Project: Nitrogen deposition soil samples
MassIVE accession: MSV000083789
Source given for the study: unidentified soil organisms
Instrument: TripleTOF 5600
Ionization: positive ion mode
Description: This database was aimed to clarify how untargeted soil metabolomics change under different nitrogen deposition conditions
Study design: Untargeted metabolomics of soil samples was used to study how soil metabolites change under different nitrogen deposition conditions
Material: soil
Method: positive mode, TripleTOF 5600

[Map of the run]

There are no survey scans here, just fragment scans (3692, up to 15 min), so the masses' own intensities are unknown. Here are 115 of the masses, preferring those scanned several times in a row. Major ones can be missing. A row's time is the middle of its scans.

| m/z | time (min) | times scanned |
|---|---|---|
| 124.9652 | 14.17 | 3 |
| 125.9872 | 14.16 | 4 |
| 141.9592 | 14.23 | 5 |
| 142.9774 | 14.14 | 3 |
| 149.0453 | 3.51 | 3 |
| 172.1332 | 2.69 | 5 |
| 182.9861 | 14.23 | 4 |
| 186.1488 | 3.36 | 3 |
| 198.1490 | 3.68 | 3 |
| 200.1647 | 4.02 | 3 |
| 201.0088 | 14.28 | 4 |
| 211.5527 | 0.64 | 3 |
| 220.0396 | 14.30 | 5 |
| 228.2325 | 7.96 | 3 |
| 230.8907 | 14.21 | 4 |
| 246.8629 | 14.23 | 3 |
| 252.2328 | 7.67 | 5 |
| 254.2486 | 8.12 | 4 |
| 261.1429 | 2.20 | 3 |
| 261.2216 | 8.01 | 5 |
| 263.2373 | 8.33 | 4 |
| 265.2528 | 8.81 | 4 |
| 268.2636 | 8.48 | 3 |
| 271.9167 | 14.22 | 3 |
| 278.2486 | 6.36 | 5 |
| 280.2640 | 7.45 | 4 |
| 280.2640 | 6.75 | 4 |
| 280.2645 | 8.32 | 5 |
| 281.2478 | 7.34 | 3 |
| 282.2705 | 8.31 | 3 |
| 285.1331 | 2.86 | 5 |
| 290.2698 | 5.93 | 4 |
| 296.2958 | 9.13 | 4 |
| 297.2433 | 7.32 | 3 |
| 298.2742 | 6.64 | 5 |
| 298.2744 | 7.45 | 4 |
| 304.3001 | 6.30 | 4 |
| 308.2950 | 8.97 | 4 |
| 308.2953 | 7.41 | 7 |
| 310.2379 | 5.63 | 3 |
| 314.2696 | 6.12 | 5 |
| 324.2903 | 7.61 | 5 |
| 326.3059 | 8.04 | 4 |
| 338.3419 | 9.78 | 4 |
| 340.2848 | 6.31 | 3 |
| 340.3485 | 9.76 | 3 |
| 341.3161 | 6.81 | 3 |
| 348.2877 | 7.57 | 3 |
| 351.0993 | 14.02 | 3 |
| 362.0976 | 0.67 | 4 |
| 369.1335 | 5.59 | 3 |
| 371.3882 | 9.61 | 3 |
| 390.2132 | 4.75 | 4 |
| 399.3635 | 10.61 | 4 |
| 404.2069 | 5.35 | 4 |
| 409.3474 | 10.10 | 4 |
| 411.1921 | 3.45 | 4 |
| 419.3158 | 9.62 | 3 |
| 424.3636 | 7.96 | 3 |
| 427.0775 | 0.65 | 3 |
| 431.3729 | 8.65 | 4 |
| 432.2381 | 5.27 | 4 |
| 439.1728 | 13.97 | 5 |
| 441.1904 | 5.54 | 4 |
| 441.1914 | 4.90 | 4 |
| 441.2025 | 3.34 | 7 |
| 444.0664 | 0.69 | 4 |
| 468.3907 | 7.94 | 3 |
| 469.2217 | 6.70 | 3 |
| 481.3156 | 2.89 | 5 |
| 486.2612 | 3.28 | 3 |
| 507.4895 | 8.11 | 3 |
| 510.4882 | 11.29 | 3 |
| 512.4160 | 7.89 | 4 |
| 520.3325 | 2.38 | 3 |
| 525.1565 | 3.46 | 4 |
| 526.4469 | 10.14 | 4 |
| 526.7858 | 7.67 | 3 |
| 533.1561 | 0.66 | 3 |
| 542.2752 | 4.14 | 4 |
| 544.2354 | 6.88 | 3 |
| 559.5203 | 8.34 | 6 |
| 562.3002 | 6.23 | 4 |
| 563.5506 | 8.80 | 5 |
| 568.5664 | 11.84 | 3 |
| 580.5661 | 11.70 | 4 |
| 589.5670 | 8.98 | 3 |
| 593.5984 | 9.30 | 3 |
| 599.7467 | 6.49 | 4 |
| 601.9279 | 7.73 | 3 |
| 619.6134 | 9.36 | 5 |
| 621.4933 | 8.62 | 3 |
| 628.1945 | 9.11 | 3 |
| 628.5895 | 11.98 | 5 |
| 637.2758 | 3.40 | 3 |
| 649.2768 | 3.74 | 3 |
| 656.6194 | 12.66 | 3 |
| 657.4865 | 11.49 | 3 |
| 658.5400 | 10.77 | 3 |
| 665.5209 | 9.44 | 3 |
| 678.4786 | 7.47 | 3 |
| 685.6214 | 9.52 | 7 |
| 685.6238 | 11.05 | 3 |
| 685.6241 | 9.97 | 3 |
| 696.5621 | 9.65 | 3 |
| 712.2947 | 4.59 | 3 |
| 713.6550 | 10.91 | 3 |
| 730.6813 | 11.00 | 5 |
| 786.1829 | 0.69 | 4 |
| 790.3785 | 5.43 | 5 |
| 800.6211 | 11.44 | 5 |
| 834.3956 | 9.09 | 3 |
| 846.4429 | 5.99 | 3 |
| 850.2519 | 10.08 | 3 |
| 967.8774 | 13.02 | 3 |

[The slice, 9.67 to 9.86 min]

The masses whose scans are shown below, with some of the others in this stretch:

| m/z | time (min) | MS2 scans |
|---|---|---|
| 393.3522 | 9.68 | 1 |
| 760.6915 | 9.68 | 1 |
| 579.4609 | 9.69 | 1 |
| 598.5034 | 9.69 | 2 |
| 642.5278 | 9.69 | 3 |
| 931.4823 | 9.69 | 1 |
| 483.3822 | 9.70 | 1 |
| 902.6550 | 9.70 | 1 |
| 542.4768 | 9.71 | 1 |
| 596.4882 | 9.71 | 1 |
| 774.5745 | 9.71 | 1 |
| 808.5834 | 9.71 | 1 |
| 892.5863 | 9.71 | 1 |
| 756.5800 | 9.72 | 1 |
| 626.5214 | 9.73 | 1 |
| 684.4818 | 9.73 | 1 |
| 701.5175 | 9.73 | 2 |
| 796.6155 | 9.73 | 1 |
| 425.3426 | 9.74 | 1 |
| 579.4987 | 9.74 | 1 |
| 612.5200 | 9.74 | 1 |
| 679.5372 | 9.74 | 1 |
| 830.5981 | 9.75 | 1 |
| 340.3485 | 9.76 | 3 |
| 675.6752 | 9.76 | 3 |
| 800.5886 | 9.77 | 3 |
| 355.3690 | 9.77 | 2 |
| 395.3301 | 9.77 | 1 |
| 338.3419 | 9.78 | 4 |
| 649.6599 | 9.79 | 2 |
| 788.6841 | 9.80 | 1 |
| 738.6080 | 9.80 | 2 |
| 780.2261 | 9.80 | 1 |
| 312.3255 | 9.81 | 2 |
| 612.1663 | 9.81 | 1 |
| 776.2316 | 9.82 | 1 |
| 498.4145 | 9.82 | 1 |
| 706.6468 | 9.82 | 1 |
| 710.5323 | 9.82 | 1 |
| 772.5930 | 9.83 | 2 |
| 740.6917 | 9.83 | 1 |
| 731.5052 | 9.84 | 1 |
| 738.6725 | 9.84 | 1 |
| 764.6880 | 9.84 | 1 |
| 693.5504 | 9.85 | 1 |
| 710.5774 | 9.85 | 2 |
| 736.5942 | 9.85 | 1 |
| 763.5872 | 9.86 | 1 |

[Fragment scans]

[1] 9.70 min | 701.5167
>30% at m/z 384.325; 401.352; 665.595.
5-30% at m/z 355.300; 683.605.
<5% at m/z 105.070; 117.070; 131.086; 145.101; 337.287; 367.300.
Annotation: Tentative composition C38H70N4NaO6+. Another ion of the same compound would help confirm this.

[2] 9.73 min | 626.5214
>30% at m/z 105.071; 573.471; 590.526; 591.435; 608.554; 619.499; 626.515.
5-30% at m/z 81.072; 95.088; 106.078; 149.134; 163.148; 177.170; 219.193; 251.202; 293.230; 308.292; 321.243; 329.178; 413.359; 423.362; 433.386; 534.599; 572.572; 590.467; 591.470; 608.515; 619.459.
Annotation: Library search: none. Formula: undetermined. By mass alone: 149.134 C11H17+, 105.071 C8H9+.

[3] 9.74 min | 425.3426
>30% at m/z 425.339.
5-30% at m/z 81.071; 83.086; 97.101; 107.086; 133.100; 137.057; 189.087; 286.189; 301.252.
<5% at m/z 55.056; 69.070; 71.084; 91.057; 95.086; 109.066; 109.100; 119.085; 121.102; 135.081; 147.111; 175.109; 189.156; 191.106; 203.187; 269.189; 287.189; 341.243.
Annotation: Tentative composition C29H45O2+. Estimated probability 0.65.
Peak formulas, by exact mass: m/z 425.339 C29H45O2+ (precursor) | m/z 301.252 C21H33O+ | m/z 269.189 C19H25O+ | m/z 191.106 C12H15O2+ | m/z 135.081 C9H11O+ | m/z 121.102 C9H13+ | m/z 119.085 C9H11+ | m/z 109.100 C8H13+ | m/z 109.066 C7H9O+ | m/z 107.086 C8H11+ | m/z 97.101 C7H13+ | m/z 95.086 C7H11+ | m/z 83.086 C6H11+ | m/z 81.071 C6H9+ | m/z 71.084 C5H11+ | m/z 69.070 C5H9+ | m/z 55.056 C4H7+

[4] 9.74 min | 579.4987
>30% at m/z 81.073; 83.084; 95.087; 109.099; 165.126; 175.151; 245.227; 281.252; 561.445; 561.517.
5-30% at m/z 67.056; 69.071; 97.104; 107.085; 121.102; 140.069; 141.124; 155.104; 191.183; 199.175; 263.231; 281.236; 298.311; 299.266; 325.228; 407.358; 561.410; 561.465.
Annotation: Tentative composition C36H67O5+.

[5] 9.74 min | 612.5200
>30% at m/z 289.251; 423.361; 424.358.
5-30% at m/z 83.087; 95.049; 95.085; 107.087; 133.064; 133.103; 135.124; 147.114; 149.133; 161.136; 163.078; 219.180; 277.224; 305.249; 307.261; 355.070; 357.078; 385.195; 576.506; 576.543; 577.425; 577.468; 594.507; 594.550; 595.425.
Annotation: Tentative composition C36H70NO6+. Estimated probability 0.59.
Peak formulas, by exact mass: m/z 594.507 C36H68NO5+ (loss of H2O) | m/z 576.506 C36H66NO4+ (loss of 2 H2O) | m/z 305.249 C20H33O2+ | m/z 289.251 C20H33O+ | m/z 149.133 C11H17+ | m/z 133.103 C10H13+ | m/z 107.087 C8H11+ | m/z 95.085 C7H11+ | m/z 95.049 C6H7O+ | m/z 83.087 C6H11+

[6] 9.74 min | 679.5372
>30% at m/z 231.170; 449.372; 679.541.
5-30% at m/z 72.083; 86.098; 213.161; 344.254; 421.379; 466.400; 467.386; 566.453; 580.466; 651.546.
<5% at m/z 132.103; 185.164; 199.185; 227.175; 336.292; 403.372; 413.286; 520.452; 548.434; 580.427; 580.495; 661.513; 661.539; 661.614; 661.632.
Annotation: Ion C38H71N4O6+, likely [M+H]+ of C38H70N4O6; structure open. Estimated probability 0.76.
Peak formulas, by exact mass: m/z 679.541 C38H71N4O6+ (precursor) | m/z 651.546 C37H71N4O5+ (loss of CO) | m/z 580.495 C35H66NO5+ (loss of C3H5N3O) | m/z 580.466 C33H62N3O5+ (loss of C5H9NO) | m/z 566.453 C32H60N3O5+ | m/z 548.434 C33H58NO5+ | m/z 466.400 C27H52N3O3+ | m/z 403.372 C26H47N2O+ | m/z 344.254 C17H34N3O4+ | m/z 336.292 C21H38NO2+ | m/z 231.170 C11H23N2O3+ | m/z 227.175 C12H23N2O2+ | m/z 213.161 C11H21N2O2+ | m/z 185.164 C10H21N2O+ | m/z 132.103 C6H14NO2+ | m/z 86.098 C5H12N+

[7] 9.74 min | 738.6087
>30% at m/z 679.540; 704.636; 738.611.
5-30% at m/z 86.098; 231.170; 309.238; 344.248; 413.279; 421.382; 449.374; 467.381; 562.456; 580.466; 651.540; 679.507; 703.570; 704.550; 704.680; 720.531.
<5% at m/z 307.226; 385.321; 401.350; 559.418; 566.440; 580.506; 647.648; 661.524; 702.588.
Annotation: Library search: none. Formula: undetermined. Mass differences fit H2O + NH3 to 703.570, C3H9N to 679.540. By mass alone: 86.098 C5H12N+. Possible markers: 86.098 (leucine or isoleucine immonium).

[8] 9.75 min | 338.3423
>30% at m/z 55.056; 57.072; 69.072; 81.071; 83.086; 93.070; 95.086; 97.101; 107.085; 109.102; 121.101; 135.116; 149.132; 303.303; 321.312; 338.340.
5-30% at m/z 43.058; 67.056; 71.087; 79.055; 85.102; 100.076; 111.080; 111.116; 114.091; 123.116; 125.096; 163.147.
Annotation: The ion is C22H44NO+. Estimated probability 1.00. Likely class: Fatty Acyls.
Peak formulas, by exact mass: m/z 338.340 C22H44NO+ (precursor) | m/z 303.303 C22H39+ (loss of H2O + NH3) | m/z 149.132 C11H17+ | m/z 135.116 C10H15+ | m/z 125.096 C8H13O+ | m/z 123.116 C9H15+ | m/z 121.101 C9H13+ | m/z 114.091 C6H12NO+ | m/z 111.116 C8H15+ | m/z 111.080 C7H11O+ | m/z 109.102 C8H13+ | m/z 107.085 C8H11+ | m/z 100.076 C5H10NO+ | m/z 97.101 C7H13+ | m/z 95.086 C7H11+ | m/z 93.070 C7H9+ | m/z 85.102 C6H13+ | m/z 83.086 C6H11+ | m/z 81.071 C6H9+ | m/z 79.055 C6H7+ | m/z 71.087 C5H11+ | m/z 69.072 C5H9+ | m/z 67.056 C5H7+

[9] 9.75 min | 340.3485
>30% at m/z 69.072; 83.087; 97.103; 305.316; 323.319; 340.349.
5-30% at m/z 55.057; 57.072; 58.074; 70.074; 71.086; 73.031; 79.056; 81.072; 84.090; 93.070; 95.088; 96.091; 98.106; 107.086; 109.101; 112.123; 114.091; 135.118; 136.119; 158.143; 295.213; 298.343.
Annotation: Tentative composition C22H44NO+. The selected precursor is its M+2 isotope peak.

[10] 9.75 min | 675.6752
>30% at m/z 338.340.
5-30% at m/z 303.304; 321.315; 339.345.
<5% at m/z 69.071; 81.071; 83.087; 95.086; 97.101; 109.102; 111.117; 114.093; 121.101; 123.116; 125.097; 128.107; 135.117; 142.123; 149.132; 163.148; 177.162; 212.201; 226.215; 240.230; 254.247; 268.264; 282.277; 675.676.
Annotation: The ion is C44H87N2O2+. Estimated probability 0.99. Likely class: Fatty Acyls.
Peak formulas, by exact mass: m/z 675.676 C44H87N2O2+ (precursor) | m/z 338.340 C22H44NO+ | m/z 321.315 C22H41O+

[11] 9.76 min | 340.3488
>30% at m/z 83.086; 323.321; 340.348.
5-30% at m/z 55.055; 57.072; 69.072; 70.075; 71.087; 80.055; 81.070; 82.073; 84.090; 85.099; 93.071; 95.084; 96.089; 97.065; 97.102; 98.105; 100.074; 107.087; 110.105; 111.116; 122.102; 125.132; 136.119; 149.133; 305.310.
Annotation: A weak lead: FA 22:1 amide, C22H43NO, [M+H]+. The selected precursor is its M+2 isotope peak. Estimated probability 0.78.

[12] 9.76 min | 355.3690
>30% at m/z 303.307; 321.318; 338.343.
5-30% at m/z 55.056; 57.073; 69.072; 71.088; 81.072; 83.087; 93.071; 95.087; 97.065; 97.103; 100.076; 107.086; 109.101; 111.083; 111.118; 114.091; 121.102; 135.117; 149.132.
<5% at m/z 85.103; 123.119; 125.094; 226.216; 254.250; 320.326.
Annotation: Tentative composition C22H47N2O+. Estimated probability 0.81.
Peak formulas, by exact mass: m/z 338.343 C22H44NO+ (loss of NH3) | m/z 149.132 C11H17+ | m/z 135.117 C10H15+ | m/z 121.102 C9H13+ | m/z 114.091 C6H12NO+ | m/z 111.118 C8H15+ | m/z 109.101 C8H13+ | m/z 107.086 C8H11+ | m/z 100.076 C5H10NO+ | m/z 97.103 C7H13+ | m/z 97.065 C6H9O+ | m/z 95.087 C7H11+ | m/z 93.071 C7H9+ | m/z 85.103 C6H13+ | m/z 83.087 C6H11+

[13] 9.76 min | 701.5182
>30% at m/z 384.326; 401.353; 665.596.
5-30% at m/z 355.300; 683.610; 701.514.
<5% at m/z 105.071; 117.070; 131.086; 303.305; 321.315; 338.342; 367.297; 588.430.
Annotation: Appears at about the same time as scan 6, and together they fit one molecule, C38H70N4O6, as [M+H]+ there and [M+Na]+ here. The ion is then C38H70N4NaO6+.

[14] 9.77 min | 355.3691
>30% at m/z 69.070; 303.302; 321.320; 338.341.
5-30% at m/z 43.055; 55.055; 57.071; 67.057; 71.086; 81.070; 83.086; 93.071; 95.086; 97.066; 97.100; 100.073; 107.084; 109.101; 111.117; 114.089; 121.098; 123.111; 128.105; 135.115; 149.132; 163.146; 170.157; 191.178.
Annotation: Tentative composition C22H47N2O+. Estimated probability 0.81.
Peak formulas, by exact mass: m/z 338.341 C22H44NO+ (loss of NH3) | m/z 149.132 C11H17+ | m/z 111.117 C8H15+ | m/z 109.101 C8H13+ | m/z 107.084 C8H11+ | m/z 97.066 C6H9O+ | m/z 95.086 C7H11+ | m/z 93.071 C7H9+ | m/z 83.086 C6H11+ | m/z 81.070 C6H9+ | m/z 71.086 C5H11+ | m/z 69.070 C5H9+ | m/z 57.071 C4H9+ | m/z 55.055 C4H7+ | m/z 43.055 C3H7+

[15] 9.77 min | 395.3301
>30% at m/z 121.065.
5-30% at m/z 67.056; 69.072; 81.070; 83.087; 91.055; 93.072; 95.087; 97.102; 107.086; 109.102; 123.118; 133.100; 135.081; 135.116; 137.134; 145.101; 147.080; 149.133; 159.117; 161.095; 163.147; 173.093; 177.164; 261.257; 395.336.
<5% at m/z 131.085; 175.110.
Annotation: Ion C28H43O+, likely [M+H]+ of C28H42O; structure open. Estimated probability 0.75.
Possible structures for C28H42O [M+H]+ (probability): 18% 24-methylenecholesta-1,4-dien-3-one, C=C(CCC(C)C1CCC2C3CCC4=CC(=O)C=CC4(C)C3CCC12C)C(C)C | 82% not listed
Peak formulas, by exact mass: m/z 395.336 C28H43O+ (precursor) | m/z 261.257 C19H33+ | m/z 177.164 C13H21+ | m/z 163.147 C12H19+ | m/z 159.117 C12H15+ | m/z 149.133 C11H17+ | m/z 147.080 C10H11O+ | m/z 145.101 C11H13+ | m/z 137.134 C10H17+ | m/z 135.116 C10H15+ | m/z 135.081 C9H11O+ | m/z 133.100 C10H13+ | m/z 131.085 C10H11+ | m/z 123.118 C9H15+ | m/z 121.065 C8H9O+ | m/z 109.102 C8H13+ | m/z 107.086 C8H11+ | m/z 97.102 C7H13+ | m/z 95.087 C7H11+ | m/z 93.072 C7H9+ | m/z 91.055 C7H7+ | m/z 83.087 C6H11+ | m/z 81.070 C6H9+ | m/z 67.056 C5H7+

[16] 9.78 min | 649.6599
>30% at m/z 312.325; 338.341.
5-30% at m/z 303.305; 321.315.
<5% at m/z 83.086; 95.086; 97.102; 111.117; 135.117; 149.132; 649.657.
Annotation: Tentative composition C42H85N2O2+. Estimated probability 0.62.
Peak formulas, by exact mass: m/z 649.657 C42H85N2O2+ (precursor) | m/z 338.341 C22H44NO+ | m/z 321.315 C22H41O+ | m/z 312.325 C20H42NO+

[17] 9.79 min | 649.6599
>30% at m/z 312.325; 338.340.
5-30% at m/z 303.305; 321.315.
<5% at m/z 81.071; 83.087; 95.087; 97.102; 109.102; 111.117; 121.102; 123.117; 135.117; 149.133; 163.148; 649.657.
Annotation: Tentative composition C42H85N2O2+. Estimated probability 0.62.
Peak formulas, by exact mass: m/z 649.657 C42H85N2O2+ (precursor) | m/z 338.340 C22H44NO+ | m/z 321.315 C22H41O+ | m/z 312.325 C20H42NO+ | m/z 303.305 C22H39+

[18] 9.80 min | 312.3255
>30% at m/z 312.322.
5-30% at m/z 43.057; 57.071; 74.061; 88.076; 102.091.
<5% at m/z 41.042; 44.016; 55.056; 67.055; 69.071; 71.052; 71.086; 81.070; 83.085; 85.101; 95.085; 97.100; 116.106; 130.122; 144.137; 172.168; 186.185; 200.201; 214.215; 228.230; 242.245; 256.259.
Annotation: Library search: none. Formula candidates: C20H42NO+, score 0.71. Top candidate: [M+H]+ of C20H41NO. Under C20H42NO+: fragment formulas: 200.201 C12H26NO+, 186.185 C11H24NO+, 144.137 C8H18NO+, 130.122 C7H16NO+, 116.106 C6H14NO+, 102.091 C5H12NO+, 95.085 C7H11+, 88.076 C4H10NO+, 85.101 C6H13+, 83.085 C6H11+, 81.070 C6H9+, 74.061 C3H8NO+, 71.086 C5H11+, 69.071 C5H9+, 67.055 C5H7+, 57.071 C4H9+, 55.056 C4H7+.

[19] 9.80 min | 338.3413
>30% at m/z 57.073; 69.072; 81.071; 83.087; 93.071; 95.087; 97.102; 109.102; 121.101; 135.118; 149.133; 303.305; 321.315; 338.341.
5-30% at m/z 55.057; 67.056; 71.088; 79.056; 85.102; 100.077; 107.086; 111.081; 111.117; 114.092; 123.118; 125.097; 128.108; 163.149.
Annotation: A weak lead: FA 22:1 amide, C22H43NO, [M+H]+. Estimated probability 0.58.
Peak formulas, by exact mass: m/z 338.341 C22H44NO+ (precursor) | m/z 321.315 C22H41O+ (loss of NH3) | m/z 303.305 C22H39+ (loss of H2O + NH3) | m/z 163.149 C12H19+ | m/z 149.133 C11H17+ | m/z 135.118 C10H15+ | m/z 128.108 C7H14NO+ | m/z 125.097 C8H13O+ | m/z 123.118 C9H15+ | m/z 121.101 C9H13+ | m/z 114.092 C6H12NO+ | m/z 111.117 C8H15+ | m/z 111.081 C7H11O+ | m/z 109.102 C8H13+ | m/z 107.086 C8H11+ | m/z 100.077 C5H10NO+ | m/z 97.102 C7H13+ | m/z 95.087 C7H11+ | m/z 93.071 C7H9+ | m/z 85.102 C6H13+ | m/z 83.087 C6H11+ | m/z 81.071 C6H9+ | m/z 79.056 C6H7+

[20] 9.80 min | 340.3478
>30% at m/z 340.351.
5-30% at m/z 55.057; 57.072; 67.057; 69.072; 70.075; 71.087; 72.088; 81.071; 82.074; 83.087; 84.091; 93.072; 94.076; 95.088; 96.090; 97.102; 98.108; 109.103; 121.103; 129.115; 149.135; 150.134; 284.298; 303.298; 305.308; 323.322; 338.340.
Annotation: Tentative composition C22H44NO+. The selected precursor is its M+2 isotope peak.

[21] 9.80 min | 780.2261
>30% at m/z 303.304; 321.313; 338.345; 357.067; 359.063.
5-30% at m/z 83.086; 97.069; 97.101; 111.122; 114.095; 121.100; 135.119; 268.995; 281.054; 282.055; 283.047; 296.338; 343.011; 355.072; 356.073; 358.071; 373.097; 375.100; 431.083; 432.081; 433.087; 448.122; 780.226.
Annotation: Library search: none. Formula: undetermined. By mass alone: 97.101 C7H13+, 83.086 C6H11+.

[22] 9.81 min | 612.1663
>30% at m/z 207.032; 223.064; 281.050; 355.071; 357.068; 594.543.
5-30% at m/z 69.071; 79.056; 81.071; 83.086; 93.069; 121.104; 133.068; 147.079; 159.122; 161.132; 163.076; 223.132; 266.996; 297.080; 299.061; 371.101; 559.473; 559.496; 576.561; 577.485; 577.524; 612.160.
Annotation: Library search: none. Formula: undetermined. By mass alone: 83.086 C6H11+, 81.071 C6H9+, 79.056 C6H7+, 69.071 C5H9+.

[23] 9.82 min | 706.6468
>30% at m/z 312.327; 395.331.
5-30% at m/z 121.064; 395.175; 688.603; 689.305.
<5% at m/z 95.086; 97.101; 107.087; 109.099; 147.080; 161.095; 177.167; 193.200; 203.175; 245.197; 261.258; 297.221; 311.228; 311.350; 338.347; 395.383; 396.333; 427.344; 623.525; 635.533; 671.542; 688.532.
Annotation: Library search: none. Formula candidates: C48H84NO2+, score 0.32.

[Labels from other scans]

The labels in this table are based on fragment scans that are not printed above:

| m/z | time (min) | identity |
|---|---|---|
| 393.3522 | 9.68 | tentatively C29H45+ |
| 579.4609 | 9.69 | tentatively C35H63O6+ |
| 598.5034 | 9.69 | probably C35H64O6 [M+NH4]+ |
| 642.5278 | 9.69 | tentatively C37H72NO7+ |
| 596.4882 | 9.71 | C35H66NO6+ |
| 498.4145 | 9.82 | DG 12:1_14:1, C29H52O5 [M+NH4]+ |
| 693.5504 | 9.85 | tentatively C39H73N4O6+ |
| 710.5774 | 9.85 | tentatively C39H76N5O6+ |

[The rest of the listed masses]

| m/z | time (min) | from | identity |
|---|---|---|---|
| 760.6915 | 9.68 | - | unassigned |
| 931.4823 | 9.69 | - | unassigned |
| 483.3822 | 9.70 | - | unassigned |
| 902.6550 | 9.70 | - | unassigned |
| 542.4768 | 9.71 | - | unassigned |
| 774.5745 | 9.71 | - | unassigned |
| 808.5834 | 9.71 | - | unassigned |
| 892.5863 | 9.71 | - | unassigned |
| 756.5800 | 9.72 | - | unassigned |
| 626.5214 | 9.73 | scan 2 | unassigned |
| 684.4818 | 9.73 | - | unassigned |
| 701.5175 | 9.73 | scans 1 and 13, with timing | probably [M+Na]+ of the molecule that gives 679.5372 (C38H70N4O6) |
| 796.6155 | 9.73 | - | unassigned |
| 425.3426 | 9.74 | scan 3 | tentatively C29H45O2+ |
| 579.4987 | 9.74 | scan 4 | tentatively C36H67O5+ |
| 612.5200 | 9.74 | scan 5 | tentatively C36H70NO6+ |
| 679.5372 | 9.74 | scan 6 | probably C38H70N4O6 [M+H]+ |
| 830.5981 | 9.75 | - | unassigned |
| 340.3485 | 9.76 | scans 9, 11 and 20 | perhaps an isotope peak of C22H44NO+ |
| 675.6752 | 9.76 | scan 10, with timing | probably [2M+H]+ of the molecule that gives 338.3419 (tentatively FA 22:1 amide), usually a lab contaminant |
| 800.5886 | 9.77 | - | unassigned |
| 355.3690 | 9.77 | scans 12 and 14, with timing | probably [M+NH4]+ of the molecule that gives 338.3419 (tentatively FA 22:1 amide), usually a lab contaminant |
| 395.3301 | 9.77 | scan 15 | probably C28H42O [M+H]+ |
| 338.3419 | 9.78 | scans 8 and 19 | tentatively FA 22:1 amide, C22H43NO [M+H]+, usually a lab contaminant |
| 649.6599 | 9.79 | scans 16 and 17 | tentatively C42H85N2O2+ |
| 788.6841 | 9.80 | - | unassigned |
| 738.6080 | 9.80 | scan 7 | unassigned |
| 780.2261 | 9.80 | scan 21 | unassigned |
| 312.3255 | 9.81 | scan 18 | unassigned |
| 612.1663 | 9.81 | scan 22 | unassigned |
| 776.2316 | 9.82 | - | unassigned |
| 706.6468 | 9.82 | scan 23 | unassigned |
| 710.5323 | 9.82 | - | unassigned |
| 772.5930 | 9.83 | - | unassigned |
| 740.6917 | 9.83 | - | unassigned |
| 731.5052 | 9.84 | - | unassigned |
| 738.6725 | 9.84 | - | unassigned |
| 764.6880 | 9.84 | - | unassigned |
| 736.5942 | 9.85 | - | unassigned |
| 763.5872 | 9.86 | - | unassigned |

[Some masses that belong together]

- At 9.74 min, 2 masses probably come from one molecule, C38H70N4O6: 679.5372 [M+H]+ and 701.5175 [M+Na]+.
- At 9.78 min, 3 masses probably come from one molecule, tentatively FA 22:1 amide (C22H43NO), usually a lab contaminant: 338.3419 [M+H]+, 355.3690 [M+NH4]+ and 675.6752 [2M+H]+.